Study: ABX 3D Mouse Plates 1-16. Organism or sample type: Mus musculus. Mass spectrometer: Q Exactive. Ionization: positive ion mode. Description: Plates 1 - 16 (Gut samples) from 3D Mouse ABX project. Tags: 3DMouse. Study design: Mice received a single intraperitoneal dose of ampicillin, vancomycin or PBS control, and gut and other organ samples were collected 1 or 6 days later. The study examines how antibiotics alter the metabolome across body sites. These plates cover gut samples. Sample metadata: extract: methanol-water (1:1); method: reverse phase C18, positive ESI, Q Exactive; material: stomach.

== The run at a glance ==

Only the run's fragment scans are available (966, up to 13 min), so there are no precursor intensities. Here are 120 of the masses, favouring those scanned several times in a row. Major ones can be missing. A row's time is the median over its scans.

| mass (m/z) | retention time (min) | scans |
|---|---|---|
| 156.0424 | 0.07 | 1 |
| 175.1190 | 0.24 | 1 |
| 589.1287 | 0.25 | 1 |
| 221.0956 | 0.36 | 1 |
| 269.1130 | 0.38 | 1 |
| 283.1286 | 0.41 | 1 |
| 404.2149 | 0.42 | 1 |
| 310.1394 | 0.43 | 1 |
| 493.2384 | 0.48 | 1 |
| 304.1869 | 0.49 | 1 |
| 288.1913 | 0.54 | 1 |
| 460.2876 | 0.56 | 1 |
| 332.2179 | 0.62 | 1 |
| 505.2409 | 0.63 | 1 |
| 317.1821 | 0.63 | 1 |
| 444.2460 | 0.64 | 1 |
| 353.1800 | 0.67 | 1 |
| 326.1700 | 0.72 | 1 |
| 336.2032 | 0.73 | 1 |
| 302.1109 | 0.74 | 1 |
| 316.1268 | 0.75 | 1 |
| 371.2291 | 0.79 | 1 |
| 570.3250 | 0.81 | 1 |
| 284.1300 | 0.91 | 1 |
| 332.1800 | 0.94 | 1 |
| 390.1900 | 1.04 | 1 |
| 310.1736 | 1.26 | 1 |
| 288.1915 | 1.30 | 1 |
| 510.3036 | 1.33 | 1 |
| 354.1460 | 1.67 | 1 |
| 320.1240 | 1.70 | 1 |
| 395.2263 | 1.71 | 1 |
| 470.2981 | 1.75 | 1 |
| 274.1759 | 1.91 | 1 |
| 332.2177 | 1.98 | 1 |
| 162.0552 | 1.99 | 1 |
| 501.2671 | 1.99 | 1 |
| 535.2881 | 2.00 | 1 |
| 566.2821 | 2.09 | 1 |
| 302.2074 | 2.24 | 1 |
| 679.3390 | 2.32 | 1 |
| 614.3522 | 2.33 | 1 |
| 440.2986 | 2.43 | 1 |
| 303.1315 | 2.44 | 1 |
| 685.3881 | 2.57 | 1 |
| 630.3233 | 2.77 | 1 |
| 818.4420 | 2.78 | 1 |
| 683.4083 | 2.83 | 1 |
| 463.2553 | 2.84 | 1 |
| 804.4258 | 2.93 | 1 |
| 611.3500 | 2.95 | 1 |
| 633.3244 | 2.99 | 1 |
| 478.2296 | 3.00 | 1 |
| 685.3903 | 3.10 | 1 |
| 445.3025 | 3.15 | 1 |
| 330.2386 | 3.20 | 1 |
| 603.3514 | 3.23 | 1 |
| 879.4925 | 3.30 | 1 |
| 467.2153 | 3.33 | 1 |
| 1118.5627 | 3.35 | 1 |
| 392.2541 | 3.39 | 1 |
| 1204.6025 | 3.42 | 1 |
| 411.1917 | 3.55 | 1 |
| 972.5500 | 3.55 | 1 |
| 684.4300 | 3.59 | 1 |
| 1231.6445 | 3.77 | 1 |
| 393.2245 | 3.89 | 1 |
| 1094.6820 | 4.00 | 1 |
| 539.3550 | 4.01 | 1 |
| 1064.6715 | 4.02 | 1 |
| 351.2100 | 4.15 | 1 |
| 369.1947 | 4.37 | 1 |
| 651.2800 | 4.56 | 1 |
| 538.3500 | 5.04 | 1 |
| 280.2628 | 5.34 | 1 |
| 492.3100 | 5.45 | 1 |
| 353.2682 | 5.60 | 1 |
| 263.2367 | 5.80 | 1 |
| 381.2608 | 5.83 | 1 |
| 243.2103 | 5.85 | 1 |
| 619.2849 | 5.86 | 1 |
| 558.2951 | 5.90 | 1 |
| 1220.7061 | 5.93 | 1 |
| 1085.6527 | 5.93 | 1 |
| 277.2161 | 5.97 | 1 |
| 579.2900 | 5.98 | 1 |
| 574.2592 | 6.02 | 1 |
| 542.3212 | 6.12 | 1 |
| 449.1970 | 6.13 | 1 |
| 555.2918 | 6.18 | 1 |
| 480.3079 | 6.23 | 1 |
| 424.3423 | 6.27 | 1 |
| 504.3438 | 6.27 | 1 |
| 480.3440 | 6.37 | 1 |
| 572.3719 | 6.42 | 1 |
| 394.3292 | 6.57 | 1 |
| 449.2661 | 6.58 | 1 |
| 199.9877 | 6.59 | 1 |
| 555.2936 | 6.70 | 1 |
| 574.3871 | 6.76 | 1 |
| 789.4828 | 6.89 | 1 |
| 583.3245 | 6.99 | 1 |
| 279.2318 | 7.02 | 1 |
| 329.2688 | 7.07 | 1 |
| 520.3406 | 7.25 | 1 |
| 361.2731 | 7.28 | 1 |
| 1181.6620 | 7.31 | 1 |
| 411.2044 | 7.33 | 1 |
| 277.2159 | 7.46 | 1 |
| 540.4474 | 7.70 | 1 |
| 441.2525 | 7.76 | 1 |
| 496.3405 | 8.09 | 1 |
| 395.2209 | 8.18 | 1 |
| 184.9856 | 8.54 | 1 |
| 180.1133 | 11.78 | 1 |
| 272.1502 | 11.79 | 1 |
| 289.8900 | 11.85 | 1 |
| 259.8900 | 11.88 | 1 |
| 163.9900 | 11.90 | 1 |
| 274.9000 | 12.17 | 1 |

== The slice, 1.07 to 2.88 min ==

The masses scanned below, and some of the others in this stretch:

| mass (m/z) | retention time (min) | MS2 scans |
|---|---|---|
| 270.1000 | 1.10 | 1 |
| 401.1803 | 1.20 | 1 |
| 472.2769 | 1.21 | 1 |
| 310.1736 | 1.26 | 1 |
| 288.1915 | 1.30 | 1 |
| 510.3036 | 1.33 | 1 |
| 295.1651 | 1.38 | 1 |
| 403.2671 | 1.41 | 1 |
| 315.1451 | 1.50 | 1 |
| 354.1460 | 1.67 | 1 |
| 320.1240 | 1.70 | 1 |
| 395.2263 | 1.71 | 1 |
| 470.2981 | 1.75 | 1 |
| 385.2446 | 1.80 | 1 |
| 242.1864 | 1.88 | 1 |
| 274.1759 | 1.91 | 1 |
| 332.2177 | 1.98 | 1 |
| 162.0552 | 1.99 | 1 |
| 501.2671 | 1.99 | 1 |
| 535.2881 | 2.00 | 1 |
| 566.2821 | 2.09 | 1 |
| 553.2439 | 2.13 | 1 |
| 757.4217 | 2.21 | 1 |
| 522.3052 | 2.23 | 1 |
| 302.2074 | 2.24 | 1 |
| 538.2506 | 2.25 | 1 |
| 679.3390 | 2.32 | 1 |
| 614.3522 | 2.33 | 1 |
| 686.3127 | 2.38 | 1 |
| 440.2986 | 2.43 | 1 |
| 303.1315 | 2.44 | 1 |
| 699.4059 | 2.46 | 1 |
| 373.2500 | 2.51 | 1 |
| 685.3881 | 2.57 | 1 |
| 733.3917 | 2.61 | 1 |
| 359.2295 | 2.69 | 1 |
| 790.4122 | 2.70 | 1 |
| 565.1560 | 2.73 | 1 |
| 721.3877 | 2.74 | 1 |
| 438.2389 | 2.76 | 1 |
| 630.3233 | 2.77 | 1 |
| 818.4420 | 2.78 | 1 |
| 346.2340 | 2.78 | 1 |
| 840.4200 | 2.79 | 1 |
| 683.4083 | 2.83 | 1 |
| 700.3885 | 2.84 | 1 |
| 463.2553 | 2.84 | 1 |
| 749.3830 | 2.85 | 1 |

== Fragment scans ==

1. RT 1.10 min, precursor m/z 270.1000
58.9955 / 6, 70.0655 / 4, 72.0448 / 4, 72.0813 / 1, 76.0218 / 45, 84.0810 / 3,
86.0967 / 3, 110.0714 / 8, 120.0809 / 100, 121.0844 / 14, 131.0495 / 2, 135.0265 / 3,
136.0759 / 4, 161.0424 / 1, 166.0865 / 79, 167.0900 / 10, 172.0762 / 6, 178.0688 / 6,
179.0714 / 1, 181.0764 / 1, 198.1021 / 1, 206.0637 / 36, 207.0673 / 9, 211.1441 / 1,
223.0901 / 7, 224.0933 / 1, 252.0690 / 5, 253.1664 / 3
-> Low-mass fragments fit 120.0809 C8H10N+, 110.0714 C5H8N3+. Commonly read as 120.0809 (phenylalanine immonium), though other structures fit. Candidate ion formulas, none certain: C9H20NO6S+ 0.19.

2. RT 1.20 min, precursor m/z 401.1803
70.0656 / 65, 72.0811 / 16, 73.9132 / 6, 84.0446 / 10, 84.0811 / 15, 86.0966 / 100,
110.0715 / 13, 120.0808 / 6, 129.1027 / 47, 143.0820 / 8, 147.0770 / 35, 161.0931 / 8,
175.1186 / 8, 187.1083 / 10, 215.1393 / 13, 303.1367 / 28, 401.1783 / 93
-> Low-mass fragments fit 147.0770 C5H11N2O3+, 143.0820 C6H11N2O2+, 129.1027 C6H13N2O+, 120.0808 C8H10N+, 110.0715 C5H8N3+, 86.0966 C5H12N+, 84.0811 C5H10N+, 84.0446 C4H6NO+, 72.0811 C4H10N+, 70.0656 C4H8N+. Commonly read as 86.0966 (leucine or isoleucine immonium), 84.0811 (lysine or pipecolate immonium), 70.0656 (proline immonium), though other structures fit.

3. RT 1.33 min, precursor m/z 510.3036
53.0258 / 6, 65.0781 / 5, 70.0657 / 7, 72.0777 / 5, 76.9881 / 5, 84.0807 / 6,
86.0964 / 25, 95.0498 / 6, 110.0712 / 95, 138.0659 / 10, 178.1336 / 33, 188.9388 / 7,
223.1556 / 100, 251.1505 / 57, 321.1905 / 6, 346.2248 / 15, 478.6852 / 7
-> C23H40N7O6+; most likely C23H39N7O6 as [M+H]+. No structure assigned.
Structure candidates for C23H39N7O6 [M+H]+, most likely first: CC(C)CC(NC(=O)CNC(=O)C(CC(C)C)NC(=O)C(N)Cc1cnc[nH]1)C(=O)NC(C)C(=O)O (0.10) | none of these (0.90)
Annotated peaks: 346.2248 C18H28N5O2+ (C5H12N2O4 lost) | 251.1505 C12H19N4O2+ | 223.1556 C11H19N4O+ | 178.1336 C10H16N3+ | 138.0659 C6H8N3O+ | 110.0712 C5H8N3+ | 95.0498 C6H7O+ | 86.0964 C5H12N+ | 84.0807 C5H10N+ | 70.0657 C4H8N+

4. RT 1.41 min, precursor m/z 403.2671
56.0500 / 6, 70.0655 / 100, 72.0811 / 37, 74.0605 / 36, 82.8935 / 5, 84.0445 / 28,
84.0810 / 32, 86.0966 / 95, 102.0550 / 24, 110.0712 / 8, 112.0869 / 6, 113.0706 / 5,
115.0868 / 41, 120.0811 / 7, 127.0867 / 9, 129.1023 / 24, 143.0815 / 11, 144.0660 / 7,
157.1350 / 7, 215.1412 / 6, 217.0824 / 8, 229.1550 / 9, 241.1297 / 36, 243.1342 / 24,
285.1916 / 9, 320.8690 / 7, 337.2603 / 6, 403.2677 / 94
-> Tentative composition C17H35N6O5+. This ion alone may not settle the call.
Annotated peaks: 403.2677 C17H35N6O5+ precursor | 285.1916 C13H25N4O3+ (C4H10N2O2 lost) | 243.1342 C11H19N2O4+ (C6H16N4O lost) | 241.1297 C10H17N4O3+ (C7H18N2O2 lost) | 229.1550 C11H21N2O3+ (C6H14N4O2 lost) | 217.0824 C8H13N2O5+ (C9H22N4 lost) | 144.0660 C6H10NO3+ | 143.0815 C6H11N2O2+ | 129.1023 C6H13N2O+ | 127.0867 C6H11N2O+ | 120.0811 C8H10N+ | 115.0868 C5H11N2O+ | 113.0706 C5H9N2O+ | 112.0869 C5H10N3+ | 110.0712 C5H8N3+ | 102.0550 C4H8NO2+ | 86.0966 C5H12N+ | 84.0810 C5H10N+ | 84.0445 C4H6NO+ | 74.0605 C3H8NO+ | 72.0811 C4H10N+ | 70.0655 C4H8N+ | 56.0500 C3H6N+

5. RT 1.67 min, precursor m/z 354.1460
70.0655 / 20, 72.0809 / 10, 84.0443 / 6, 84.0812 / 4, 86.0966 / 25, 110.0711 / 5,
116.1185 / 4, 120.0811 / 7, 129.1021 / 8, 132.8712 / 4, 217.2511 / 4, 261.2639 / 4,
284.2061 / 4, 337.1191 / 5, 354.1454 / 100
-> Tentative composition C19H20N3O4+.
Annotated peaks: 354.1454 C19H20N3O4+ precursor | 337.1191 C19H17N2O4+ (NH3 lost) | 129.1021 C6H13N2O+ | 120.0811 C8H10N+ | 110.0711 C5H8N3+ | 86.0966 C5H12N+ | 84.0812 C5H10N+ | 84.0443 C4H6NO+ | 72.0809 C4H10N+ | 70.0655 C4H8N+

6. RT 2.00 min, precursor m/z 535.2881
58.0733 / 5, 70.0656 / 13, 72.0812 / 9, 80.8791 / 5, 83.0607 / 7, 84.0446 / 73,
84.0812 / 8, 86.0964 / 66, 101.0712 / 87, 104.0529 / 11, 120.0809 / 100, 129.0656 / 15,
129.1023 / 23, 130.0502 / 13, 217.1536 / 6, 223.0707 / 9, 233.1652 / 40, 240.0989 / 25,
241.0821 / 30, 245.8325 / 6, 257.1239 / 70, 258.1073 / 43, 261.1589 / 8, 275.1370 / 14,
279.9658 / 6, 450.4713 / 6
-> Low-mass fragments fit 130.0502 C5H8NO3+, 129.1023 C6H13N2O+, 129.0656 C5H9N2O2+, 120.0809 C8H10N+, 101.0712 C4H9N2O+, 86.0964 C5H12N+, 84.0812 C5H10N+, 84.0446 C4H6NO+, 83.0607 C4H7N2+, 72.0812 C4H10N+, 70.0656 C4H8N+. Commonly read as 120.0809 (phenylalanine immonium), 86.0964 (leucine or isoleucine immonium), 84.0446 (glutamate or glutamine fragment), though other structures fit.

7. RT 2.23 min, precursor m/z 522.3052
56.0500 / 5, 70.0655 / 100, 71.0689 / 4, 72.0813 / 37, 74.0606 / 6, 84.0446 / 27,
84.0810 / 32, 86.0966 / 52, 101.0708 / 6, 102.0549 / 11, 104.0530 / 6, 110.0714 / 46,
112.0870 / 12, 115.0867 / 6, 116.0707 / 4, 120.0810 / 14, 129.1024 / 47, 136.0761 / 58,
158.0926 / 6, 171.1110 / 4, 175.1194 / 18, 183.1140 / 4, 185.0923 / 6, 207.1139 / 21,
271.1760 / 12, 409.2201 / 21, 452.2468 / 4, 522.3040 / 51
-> C24H40N7O6+; most likely C24H39N7O6 as [M+H]+. No structure assigned. This scan alone may not settle the call.
Annotated peaks: 522.3040 C24H40N7O6+ precursor | 409.2201 C18H29N6O5+ (C6H11NO lost) | 271.1760 C12H23N4O3+ | 207.1139 C11H15N2O2+ | 185.0923 C8H13N2O3+ | 175.1194 C6H15N4O2+ | 158.0926 C6H12N3O2+ | 136.0761 C8H10NO+ | 129.1024 C6H13N2O+ | 120.0810 C8H10N+ | 115.0867 C5H11N2O+ | 112.0870 C5H10N3+ | 110.0714 C5H8N3+ | 102.0549 C4H8NO2+ | 101.0708 C4H9N2O+ | 86.0966 C5H12N+ | 84.0810 C5H10N+ | 84.0446 C4H6NO+ | 74.0606 C3H8NO+ | 72.0813 C4H10N+ | 70.0655 C4H8N+ | 56.0500 C3H6N+

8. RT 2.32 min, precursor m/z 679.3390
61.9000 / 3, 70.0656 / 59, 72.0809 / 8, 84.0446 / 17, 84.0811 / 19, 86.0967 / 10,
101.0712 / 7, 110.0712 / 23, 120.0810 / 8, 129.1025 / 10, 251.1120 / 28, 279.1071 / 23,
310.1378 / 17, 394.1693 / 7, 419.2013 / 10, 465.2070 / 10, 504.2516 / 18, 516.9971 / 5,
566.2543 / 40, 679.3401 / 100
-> C28H48N8NaO10+; most likely C28H48N8O10 as [M+Na]+. No structure assigned. Class: Polypeptides. This ion alone may not settle the call.
Annotated peaks: 679.3401 C28H48N8NaO10+ precursor | 566.2543 C22H37N7NaO9+ (C6H11NO lost) | 129.1025 C6H13N2O+ | 120.0810 C8H10N+ | 110.0712 C5H8N3+ | 101.0712 C4H9N2O+ | 86.0967 C5H12N+ | 84.0811 C5H10N+ | 84.0446 C4H6NO+ | 72.0809 C4H10N+ | 70.0656 C4H8N+

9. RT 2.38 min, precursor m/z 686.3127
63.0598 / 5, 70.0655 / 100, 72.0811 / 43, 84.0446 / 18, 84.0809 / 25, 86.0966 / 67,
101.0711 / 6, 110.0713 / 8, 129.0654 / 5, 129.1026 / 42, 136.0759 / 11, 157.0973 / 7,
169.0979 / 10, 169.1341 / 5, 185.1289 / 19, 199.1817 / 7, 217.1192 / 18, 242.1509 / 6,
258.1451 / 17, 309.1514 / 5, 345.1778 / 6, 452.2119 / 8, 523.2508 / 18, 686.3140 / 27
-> C30H45N7NaO10+; most likely C30H45N7O10 as [M+Na]+. No structure assigned. Class: Polypeptides. This ion alone may not settle the call.
Annotated peaks: 686.3140 C30H45N7NaO10+ precursor | 309.1514 C9H21N6O6+ | 199.1817 C11H23N2O+ | 185.1289 C9H17N2O2+ | 169.1341 C9H17N2O+ | 169.0979 C8H13N2O2+ | 157.0973 C7H13N2O2+ | 136.0759 C8H10NO+ | 129.1026 C6H13N2O+ | 129.0654 C5H9N2O2+ | 110.0713 C5H8N3+ | 101.0711 C4H9N2O+ | 86.0966 C5H12N+ | 84.0809 C5H10N+ | 84.0446 C4H6NO+ | 72.0811 C4H10N+ | 70.0655 C4H8N+

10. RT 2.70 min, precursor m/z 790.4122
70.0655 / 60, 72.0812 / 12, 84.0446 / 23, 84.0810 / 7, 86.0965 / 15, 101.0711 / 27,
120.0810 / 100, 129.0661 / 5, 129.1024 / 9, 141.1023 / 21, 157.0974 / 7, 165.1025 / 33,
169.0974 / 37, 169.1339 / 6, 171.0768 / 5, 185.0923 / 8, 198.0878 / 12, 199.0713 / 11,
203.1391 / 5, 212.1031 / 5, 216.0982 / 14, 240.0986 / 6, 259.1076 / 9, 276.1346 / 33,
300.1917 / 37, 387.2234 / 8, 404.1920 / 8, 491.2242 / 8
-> Tentative composition C36H56N9O11+.
Structure candidates for C36H55N9O11 [M+H]+, most likely first: CC(C)CC(NC(=O)C(C)NC(=O)C1CCCN1C(=O)C(CO)NC(=O)C(CCC(N)=O)NC(=O)C(CCC(N)=O)NC(=O)C(N)Cc1ccccc1)C(=O)O (in silico) (0.11) | none of these (0.89)
Annotated peaks: 300.1917 C14H26N3O4+ | 276.1346 C14H18N3O3+ | 259.1076 C14H15N2O3+ | 216.0982 C8H14N3O4+ | 212.1031 C9H14N3O3+ | 203.1391 C9H19N2O3+ | 199.0713 C8H11N2O4+ | 198.0878 C8H12N3O3+ | 185.0923 C8H13N2O3+ | 171.0768 C7H11N2O3+ | 169.1339 C9H17N2O+ | 169.0974 C8H13N2O2+ | 165.1025 C9H13N2O+ | 157.0974 C7H13N2O2+ | 141.1023 C7H13N2O+ | 129.1024 C6H13N2O+ | 129.0661 C5H9N2O2+ | 120.0810 C8H10N+ | 101.0711 C4H9N2O+ | 86.0965 C5H12N+ | 84.0810 C5H10N+ | 84.0446 C4H6NO+ | 72.0812 C4H10N+ | 70.0655 C4H8N+

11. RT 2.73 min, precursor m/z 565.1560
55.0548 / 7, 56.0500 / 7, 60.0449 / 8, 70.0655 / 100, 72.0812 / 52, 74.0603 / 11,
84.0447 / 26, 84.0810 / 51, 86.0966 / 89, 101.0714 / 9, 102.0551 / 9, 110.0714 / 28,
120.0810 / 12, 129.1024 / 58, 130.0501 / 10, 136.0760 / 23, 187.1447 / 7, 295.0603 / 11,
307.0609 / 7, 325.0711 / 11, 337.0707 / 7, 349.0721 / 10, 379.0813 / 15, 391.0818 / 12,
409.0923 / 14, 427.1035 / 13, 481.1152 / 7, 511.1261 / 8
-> Low-mass fragments fit 136.0760 C8H10NO+, 130.0501 C5H8NO3+, 129.1024 C6H13N2O+, 120.0810 C8H10N+, 110.0714 C5H8N3+, 102.0551 C4H8NO2+, 101.0714 C4H9N2O+, 86.0966 C5H12N+, 84.0810 C5H10N+, 84.0447 C4H6NO+, 74.0603 C3H8NO+, 72.0812 C4H10N+, 70.0655 C4H8N+, 60.0449 C2H6NO+, 56.0500 C3H6N+, 55.0548 C4H7+. Commonly read as 136.0760 (tyrosine immonium), 110.0714 (histidine immonium), 86.0966 (leucine or isoleucine immonium), though other structures fit.

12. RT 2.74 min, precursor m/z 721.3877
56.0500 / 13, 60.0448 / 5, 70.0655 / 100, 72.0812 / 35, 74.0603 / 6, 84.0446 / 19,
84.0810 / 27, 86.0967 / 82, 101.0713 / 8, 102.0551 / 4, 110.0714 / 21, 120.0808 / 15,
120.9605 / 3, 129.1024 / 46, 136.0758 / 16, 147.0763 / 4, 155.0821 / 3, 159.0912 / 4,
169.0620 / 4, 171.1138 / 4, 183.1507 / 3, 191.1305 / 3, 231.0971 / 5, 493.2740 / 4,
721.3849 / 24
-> Low-mass fragments fit 136.0758 C8H10NO+, 129.1024 C6H13N2O+, 120.0808 C8H10N+, 110.0714 C5H8N3+, 101.0713 C4H9N2O+, 86.0967 C5H12N+, 84.0810 C5H10N+, 84.0446 C4H6NO+, 74.0603 C3H8NO+, 72.0812 C4H10N+, 70.0655 C4H8N+, 56.0500 C3H6N+. Commonly read as 136.0758 (tyrosine immonium), 110.0714 (histidine immonium), 86.0967 (leucine or isoleucine immonium), though other structures fit.

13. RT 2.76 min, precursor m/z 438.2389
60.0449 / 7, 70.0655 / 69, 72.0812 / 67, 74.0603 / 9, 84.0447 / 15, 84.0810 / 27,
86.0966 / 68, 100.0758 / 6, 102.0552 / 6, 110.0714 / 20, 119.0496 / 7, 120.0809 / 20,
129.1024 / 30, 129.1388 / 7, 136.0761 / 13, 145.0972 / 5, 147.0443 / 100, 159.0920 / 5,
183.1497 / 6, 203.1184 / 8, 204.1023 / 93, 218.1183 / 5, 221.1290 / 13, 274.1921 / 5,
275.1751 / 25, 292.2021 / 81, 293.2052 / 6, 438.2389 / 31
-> Tentatively Dicoumaroyl Spermidine, O=C(C=Cc1ccc(O)cc1)NCCCCNCCCNC(=O)C=Cc1ccc(O)cc1 (C25H31N3O4, [M+H]+).
Structure candidates for C25H31N3O4 [M+H]+, most likely first: Dicoumaroyl Spermidine, O=C(C=Cc1ccc(O)cc1)NCCCCNCCCNC(=O)C=Cc1ccc(O)cc1 (0.66) | O=C1CC(c2ccc(O)cc2)NCCCN(C(=O)C=Cc2ccc(O)cc2)CCCCN1 (0.05) | NCCCNCCCCN(C(=O)C=Cc1ccc(O)cc1)C(=O)C=Cc1ccc(O)cc1 (0.03) | none of these (0.26)
Annotated peaks: 438.2389 C25H32N3O4+ precursor | 292.2021 C16H26N3O2+ (C9H6O2 lost) | 275.1751 C16H23N2O2+ (C9H9NO2 lost) | 274.1921 C16H24N3O+ (C9H8O3 lost) | 221.1290 C12H17N2O2+ | 218.1183 C13H16NO2+ | 204.1023 C12H14NO2+ | 203.1184 C12H15N2O+ | 183.1497 C10H19N2O+ | 159.0920 C10H11N2+ | 147.0443 C9H7O2+ | 145.0972 C6H13N2O2+ | 136.0761 C8H10NO+ | 129.1388 C7H17N2+ | 129.1024 C6H13N2O+ | 120.0809 C8H10N+ | 119.0496 C8H7O+ | 110.0714 C5H8N3+ | 102.0552 C4H8NO2+ | 100.0758 C5H10NO+ | 86.0966 C5H12N+ | 84.0810 C5H10N+ | 84.0447 C4H6NO+ | 74.0603 C3H8NO+ | 72.0812 C4H10N+ | 70.0655 C4H8N+ | 60.0449 C2H6NO+

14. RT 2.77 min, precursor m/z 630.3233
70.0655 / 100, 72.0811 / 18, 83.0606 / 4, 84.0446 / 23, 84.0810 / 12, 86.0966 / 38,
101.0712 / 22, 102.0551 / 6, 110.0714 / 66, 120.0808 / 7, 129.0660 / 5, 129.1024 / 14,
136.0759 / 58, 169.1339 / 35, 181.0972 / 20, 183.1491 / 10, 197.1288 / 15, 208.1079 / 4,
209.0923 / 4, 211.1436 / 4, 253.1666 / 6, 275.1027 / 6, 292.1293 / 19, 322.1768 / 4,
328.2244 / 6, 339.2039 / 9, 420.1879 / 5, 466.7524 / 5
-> Low-mass fragments fit 169.1339 C9H17N2O+, 136.0759 C8H10NO+, 129.1024 C6H13N2O+, 129.0660 C5H9N2O2+, 120.0808 C8H10N+, 110.0714 C5H8N3+, 102.0551 C4H8NO2+, 101.0712 C4H9N2O+, 86.0966 C5H12N+, 84.0810 C5H10N+, 84.0446 C4H6NO+, 72.0811 C4H10N+, 70.0655 C4H8N+. Commonly read as 136.0759 (tyrosine immonium), 110.0714 (histidine immonium), 86.0966 (leucine or isoleucine immonium), though other structures fit.

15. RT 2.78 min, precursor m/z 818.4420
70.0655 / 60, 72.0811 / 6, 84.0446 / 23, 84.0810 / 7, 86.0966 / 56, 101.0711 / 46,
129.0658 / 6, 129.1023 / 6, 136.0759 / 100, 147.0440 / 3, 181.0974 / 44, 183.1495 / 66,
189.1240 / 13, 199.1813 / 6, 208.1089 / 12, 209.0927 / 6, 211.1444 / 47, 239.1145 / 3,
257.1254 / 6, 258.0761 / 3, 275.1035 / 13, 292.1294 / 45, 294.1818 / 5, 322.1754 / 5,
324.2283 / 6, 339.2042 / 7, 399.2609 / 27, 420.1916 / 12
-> Tentative composition C38H60N9O11+.
Annotated peaks: 324.2283 C17H30N3O3+ | 294.1818 C15H24N3O3+ | 292.1294 C14H18N3O4+ | 211.1444 C11H19N2O2+ | 209.0927 C10H13N2O3+ | 208.1089 C10H14N3O2+ | 199.1813 C11H23N2O+ | 189.1240 C8H17N2O3+ | 183.1495 C10H19N2O+ | 181.0974 C9H13N2O2+ | 136.0759 C8H10NO+ | 129.1023 C6H13N2O+ | 129.0658 C5H9N2O2+ | 101.0711 C4H9N2O+ | 86.0966 C5H12N+ | 84.0810 C5H10N+ | 84.0446 C4H6NO+ | 72.0811 C4H10N+ | 70.0655 C4H8N+

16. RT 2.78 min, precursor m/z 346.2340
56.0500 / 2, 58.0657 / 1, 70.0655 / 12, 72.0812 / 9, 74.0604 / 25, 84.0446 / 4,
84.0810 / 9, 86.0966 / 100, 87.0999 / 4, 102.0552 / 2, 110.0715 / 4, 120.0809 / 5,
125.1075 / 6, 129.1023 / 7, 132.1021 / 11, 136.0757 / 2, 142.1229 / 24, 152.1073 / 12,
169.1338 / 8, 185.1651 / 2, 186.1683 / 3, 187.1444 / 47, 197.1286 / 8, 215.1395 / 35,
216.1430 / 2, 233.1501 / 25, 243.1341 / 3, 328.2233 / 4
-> C16H32N3O5+; most likely C16H31N3O5 as [M+H]+. No structure assigned. Class: Polypeptides.
Structure candidates for C16H31N3O5 [M+H]+, most likely first: Thr-Ile-Ile, CCC(C)C(NC(=O)C(NC(=O)C(N)C(C)O)C(C)CC)C(=O)O (0.13) | Thr-Ile-Leu, CCC(C)C(NC(=O)C(N)C(C)O)C(=O)NC(CC(C)C)C(=O)O (0.07) | Thr-Leu-Ile, CCC(C)C(NC(=O)C(CC(C)C)NC(=O)C(N)C(C)O)C(=O)O (0.05) | none of these (0.75)
Annotated peaks: 233.1501 C10H21N2O4+ (C6H11NO lost) | 215.1395 C10H19N2O3+ (C6H13NO2 lost) | 197.1286 C10H17N2O2+ (C6H15NO3 lost) | 187.1444 C9H19N2O2+ (C7H13NO3 lost) | 169.1338 C9H17N2O+ (C7H15NO4 lost) | 152.1073 C9H14NO+ (C7H18N2O4 lost) | 142.1229 C8H16NO+ | 132.1021 C6H14NO2+ | 129.1023 C6H13N2O+ | 125.1075 C7H13N2+ | 120.0809 C8H10N+ | 86.0966 C5H12N+ | 84.0810 C5H10N+ | 74.0604 C3H8NO+ | 72.0812 C4H10N+ | 70.0655 C4H8N+

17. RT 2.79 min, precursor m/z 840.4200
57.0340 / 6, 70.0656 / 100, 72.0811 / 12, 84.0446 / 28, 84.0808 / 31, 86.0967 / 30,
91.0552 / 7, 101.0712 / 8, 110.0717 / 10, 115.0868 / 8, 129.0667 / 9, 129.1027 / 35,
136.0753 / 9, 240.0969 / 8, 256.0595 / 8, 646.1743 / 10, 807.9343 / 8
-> Low-mass fragments fit 129.1027 C6H13N2O+, 115.0868 C5H11N2O+, 101.0712 C4H9N2O+, 86.0967 C5H12N+, 84.0808 C5H10N+, 84.0446 C4H6NO+, 72.0811 C4H10N+, 70.0656 C4H8N+, 57.0340 C3H5O+. Commonly read as 86.0967 (leucine or isoleucine immonium), 84.0808 (lysine or pipecolate immonium), 84.0446 (glutamate or glutamine fragment), though other structures fit.

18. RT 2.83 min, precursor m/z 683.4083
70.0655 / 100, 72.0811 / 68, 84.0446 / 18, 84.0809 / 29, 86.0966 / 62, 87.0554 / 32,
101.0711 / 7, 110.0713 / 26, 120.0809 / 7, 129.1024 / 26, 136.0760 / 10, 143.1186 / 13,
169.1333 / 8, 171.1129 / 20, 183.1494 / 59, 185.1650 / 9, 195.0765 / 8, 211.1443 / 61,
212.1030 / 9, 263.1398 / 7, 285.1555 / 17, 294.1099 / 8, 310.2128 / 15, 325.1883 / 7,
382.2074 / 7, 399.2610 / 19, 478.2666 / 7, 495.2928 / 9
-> Tentative composition C31H55N8O9+.
Annotated peaks: 495.2928 C23H39N6O6+ (C8H16N2O3 lost) | 478.2666 C23H36N5O6+ | 310.2128 C16H28N3O3+ | 263.1398 C14H19N2O3+ | 212.1030 C9H14N3O3+ | 211.1443 C11H19N2O2+ | 195.0765 C9H11N2O3+ | 185.1650 C10H21N2O+ | 183.1494 C10H19N2O+ | 171.1129 C8H15N2O2+ | 169.1333 C9H17N2O+ | 143.1186 C7H15N2O+ | 136.0760 C8H10NO+ | 129.1024 C6H13N2O+ | 120.0809 C8H10N+ | 110.0713 C5H8N3+ | 101.0711 C4H9N2O+ | 87.0554 C3H7N2O+ | 86.0966 C5H12N+ | 84.0809 C5H10N+ | 84.0446 C4H6NO+ | 72.0811 C4H10N+ | 70.0655 C4H8N+

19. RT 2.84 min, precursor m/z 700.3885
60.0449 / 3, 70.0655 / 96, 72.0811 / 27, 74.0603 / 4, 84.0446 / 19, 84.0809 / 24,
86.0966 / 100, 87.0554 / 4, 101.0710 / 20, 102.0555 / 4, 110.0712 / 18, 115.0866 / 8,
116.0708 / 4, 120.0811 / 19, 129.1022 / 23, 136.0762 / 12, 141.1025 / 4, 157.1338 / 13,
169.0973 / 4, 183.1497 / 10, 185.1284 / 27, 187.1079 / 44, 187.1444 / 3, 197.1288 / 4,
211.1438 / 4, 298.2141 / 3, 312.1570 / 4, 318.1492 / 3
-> Low-mass fragments fit 157.1338 C8H17N2O+, 136.0762 C8H10NO+, 120.0811 C8H10N+, 115.0866 C5H11N2O+, 110.0712 C5H8N3+, 101.0710 C4H9N2O+, 86.0966 C5H12N+, 84.0809 C5H10N+, 84.0446 C4H6NO+, 72.0811 C4H10N+, 70.0655 C4H8N+. Commonly read as 120.0811 (phenylalanine immonium), 110.0712 (histidine immonium), 86.0966 (leucine or isoleucine immonium), though other structures fit.

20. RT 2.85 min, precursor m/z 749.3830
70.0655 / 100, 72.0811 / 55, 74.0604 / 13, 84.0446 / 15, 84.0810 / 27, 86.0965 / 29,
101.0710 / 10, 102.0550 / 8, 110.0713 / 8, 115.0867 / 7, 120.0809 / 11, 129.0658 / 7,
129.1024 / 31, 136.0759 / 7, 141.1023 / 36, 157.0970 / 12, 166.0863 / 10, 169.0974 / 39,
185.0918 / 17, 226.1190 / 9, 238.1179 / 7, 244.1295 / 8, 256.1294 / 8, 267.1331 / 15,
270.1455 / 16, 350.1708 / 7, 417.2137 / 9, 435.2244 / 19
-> C34H53N8O11+; most likely C34H52N8O11 as [M+H]+. No structure assigned. Class: Polypeptides.
Annotated peaks: 350.1708 C17H24N3O5+ | 256.1294 C11H18N3O4+ | 244.1295 C10H18N3O4+ | 226.1190 C10H16N3O3+ | 185.0918 C8H13N2O3+ | 169.0974 C8H13N2O2+ | 166.0863 C9H12NO2+ | 157.0970 C7H13N2O2+ | 141.1023 C7H13N2O+ | 136.0759 C8H10NO+ | 129.1024 C6H13N2O+ | 129.0658 C5H9N2O2+ | 120.0809 C8H10N+ | 115.0867 C5H11N2O+ | 110.0713 C5H8N3+ | 102.0550 C4H8NO2+ | 101.0710 C4H9N2O+ | 86.0965 C5H12N+ | 84.0810 C5H10N+ | 84.0446 C4H6NO+ | 74.0604 C3H8NO+ | 72.0811 C4H10N+ | 70.0655 C4H8N+

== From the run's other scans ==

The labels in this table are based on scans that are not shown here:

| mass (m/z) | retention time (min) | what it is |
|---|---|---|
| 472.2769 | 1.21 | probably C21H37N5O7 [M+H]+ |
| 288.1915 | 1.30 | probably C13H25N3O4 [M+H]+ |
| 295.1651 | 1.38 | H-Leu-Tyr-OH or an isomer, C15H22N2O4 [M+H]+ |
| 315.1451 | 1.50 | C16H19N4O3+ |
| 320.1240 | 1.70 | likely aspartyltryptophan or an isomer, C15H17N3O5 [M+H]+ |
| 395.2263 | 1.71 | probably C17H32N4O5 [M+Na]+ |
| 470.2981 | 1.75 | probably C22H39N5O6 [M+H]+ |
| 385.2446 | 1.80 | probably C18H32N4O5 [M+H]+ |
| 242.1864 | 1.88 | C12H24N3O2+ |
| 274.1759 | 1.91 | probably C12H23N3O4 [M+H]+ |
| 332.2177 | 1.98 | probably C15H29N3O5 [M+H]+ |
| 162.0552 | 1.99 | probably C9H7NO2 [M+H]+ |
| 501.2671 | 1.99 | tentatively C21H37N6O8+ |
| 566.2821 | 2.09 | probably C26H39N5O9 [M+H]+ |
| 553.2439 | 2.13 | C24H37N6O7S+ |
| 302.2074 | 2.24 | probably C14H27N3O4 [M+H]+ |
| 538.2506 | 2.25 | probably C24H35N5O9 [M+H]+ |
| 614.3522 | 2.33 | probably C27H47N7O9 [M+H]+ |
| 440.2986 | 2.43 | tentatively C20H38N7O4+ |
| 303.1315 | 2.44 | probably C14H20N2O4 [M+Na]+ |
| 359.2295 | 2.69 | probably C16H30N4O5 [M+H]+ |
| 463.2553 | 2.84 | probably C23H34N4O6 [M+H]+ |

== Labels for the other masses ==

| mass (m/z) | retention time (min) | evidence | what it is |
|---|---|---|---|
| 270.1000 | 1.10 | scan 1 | no label |
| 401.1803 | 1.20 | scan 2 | no label |
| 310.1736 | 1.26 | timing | probably [M+Na]+ of the molecule that gives 288.1915 (C13H25N3O4) |
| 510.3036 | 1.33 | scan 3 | probably C23H39N7O6 [M+H]+ |
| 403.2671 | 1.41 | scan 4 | tentatively C17H35N6O5+ |
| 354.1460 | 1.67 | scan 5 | tentatively C19H20N3O4+ |
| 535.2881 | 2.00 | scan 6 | no label |
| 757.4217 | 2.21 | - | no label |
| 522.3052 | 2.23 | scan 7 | probably C24H39N7O6 [M+H]+ |
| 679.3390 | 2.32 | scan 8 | probably C28H48N8O10 [M+Na]+ |
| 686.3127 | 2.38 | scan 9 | probably C30H45N7O10 [M+Na]+ |
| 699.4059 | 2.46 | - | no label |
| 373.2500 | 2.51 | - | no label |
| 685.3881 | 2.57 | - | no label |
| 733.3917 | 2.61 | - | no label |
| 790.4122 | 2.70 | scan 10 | tentatively C36H56N9O11+ |
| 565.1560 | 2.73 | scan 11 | no label |
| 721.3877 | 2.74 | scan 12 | no label |
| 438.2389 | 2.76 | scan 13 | tentatively Dicoumaroyl Spermidine, C25H31N3O4 [M+H]+ |
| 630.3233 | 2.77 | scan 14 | no label |
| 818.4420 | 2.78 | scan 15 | tentatively C38H60N9O11+ |
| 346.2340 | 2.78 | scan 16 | probably C16H31N3O5 [M+H]+ |
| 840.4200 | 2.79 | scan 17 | no label |
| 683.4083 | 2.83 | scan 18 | tentatively C31H55N8O9+ |
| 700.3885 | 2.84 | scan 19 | no label |
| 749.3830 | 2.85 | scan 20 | probably C34H52N8O11 [M+H]+ |

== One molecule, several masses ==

- At 1.30 min, 2 masses probably come from one molecule, C13H25N3O4: 288.1915 [M+H]+ and 310.1736 [M+Na]+.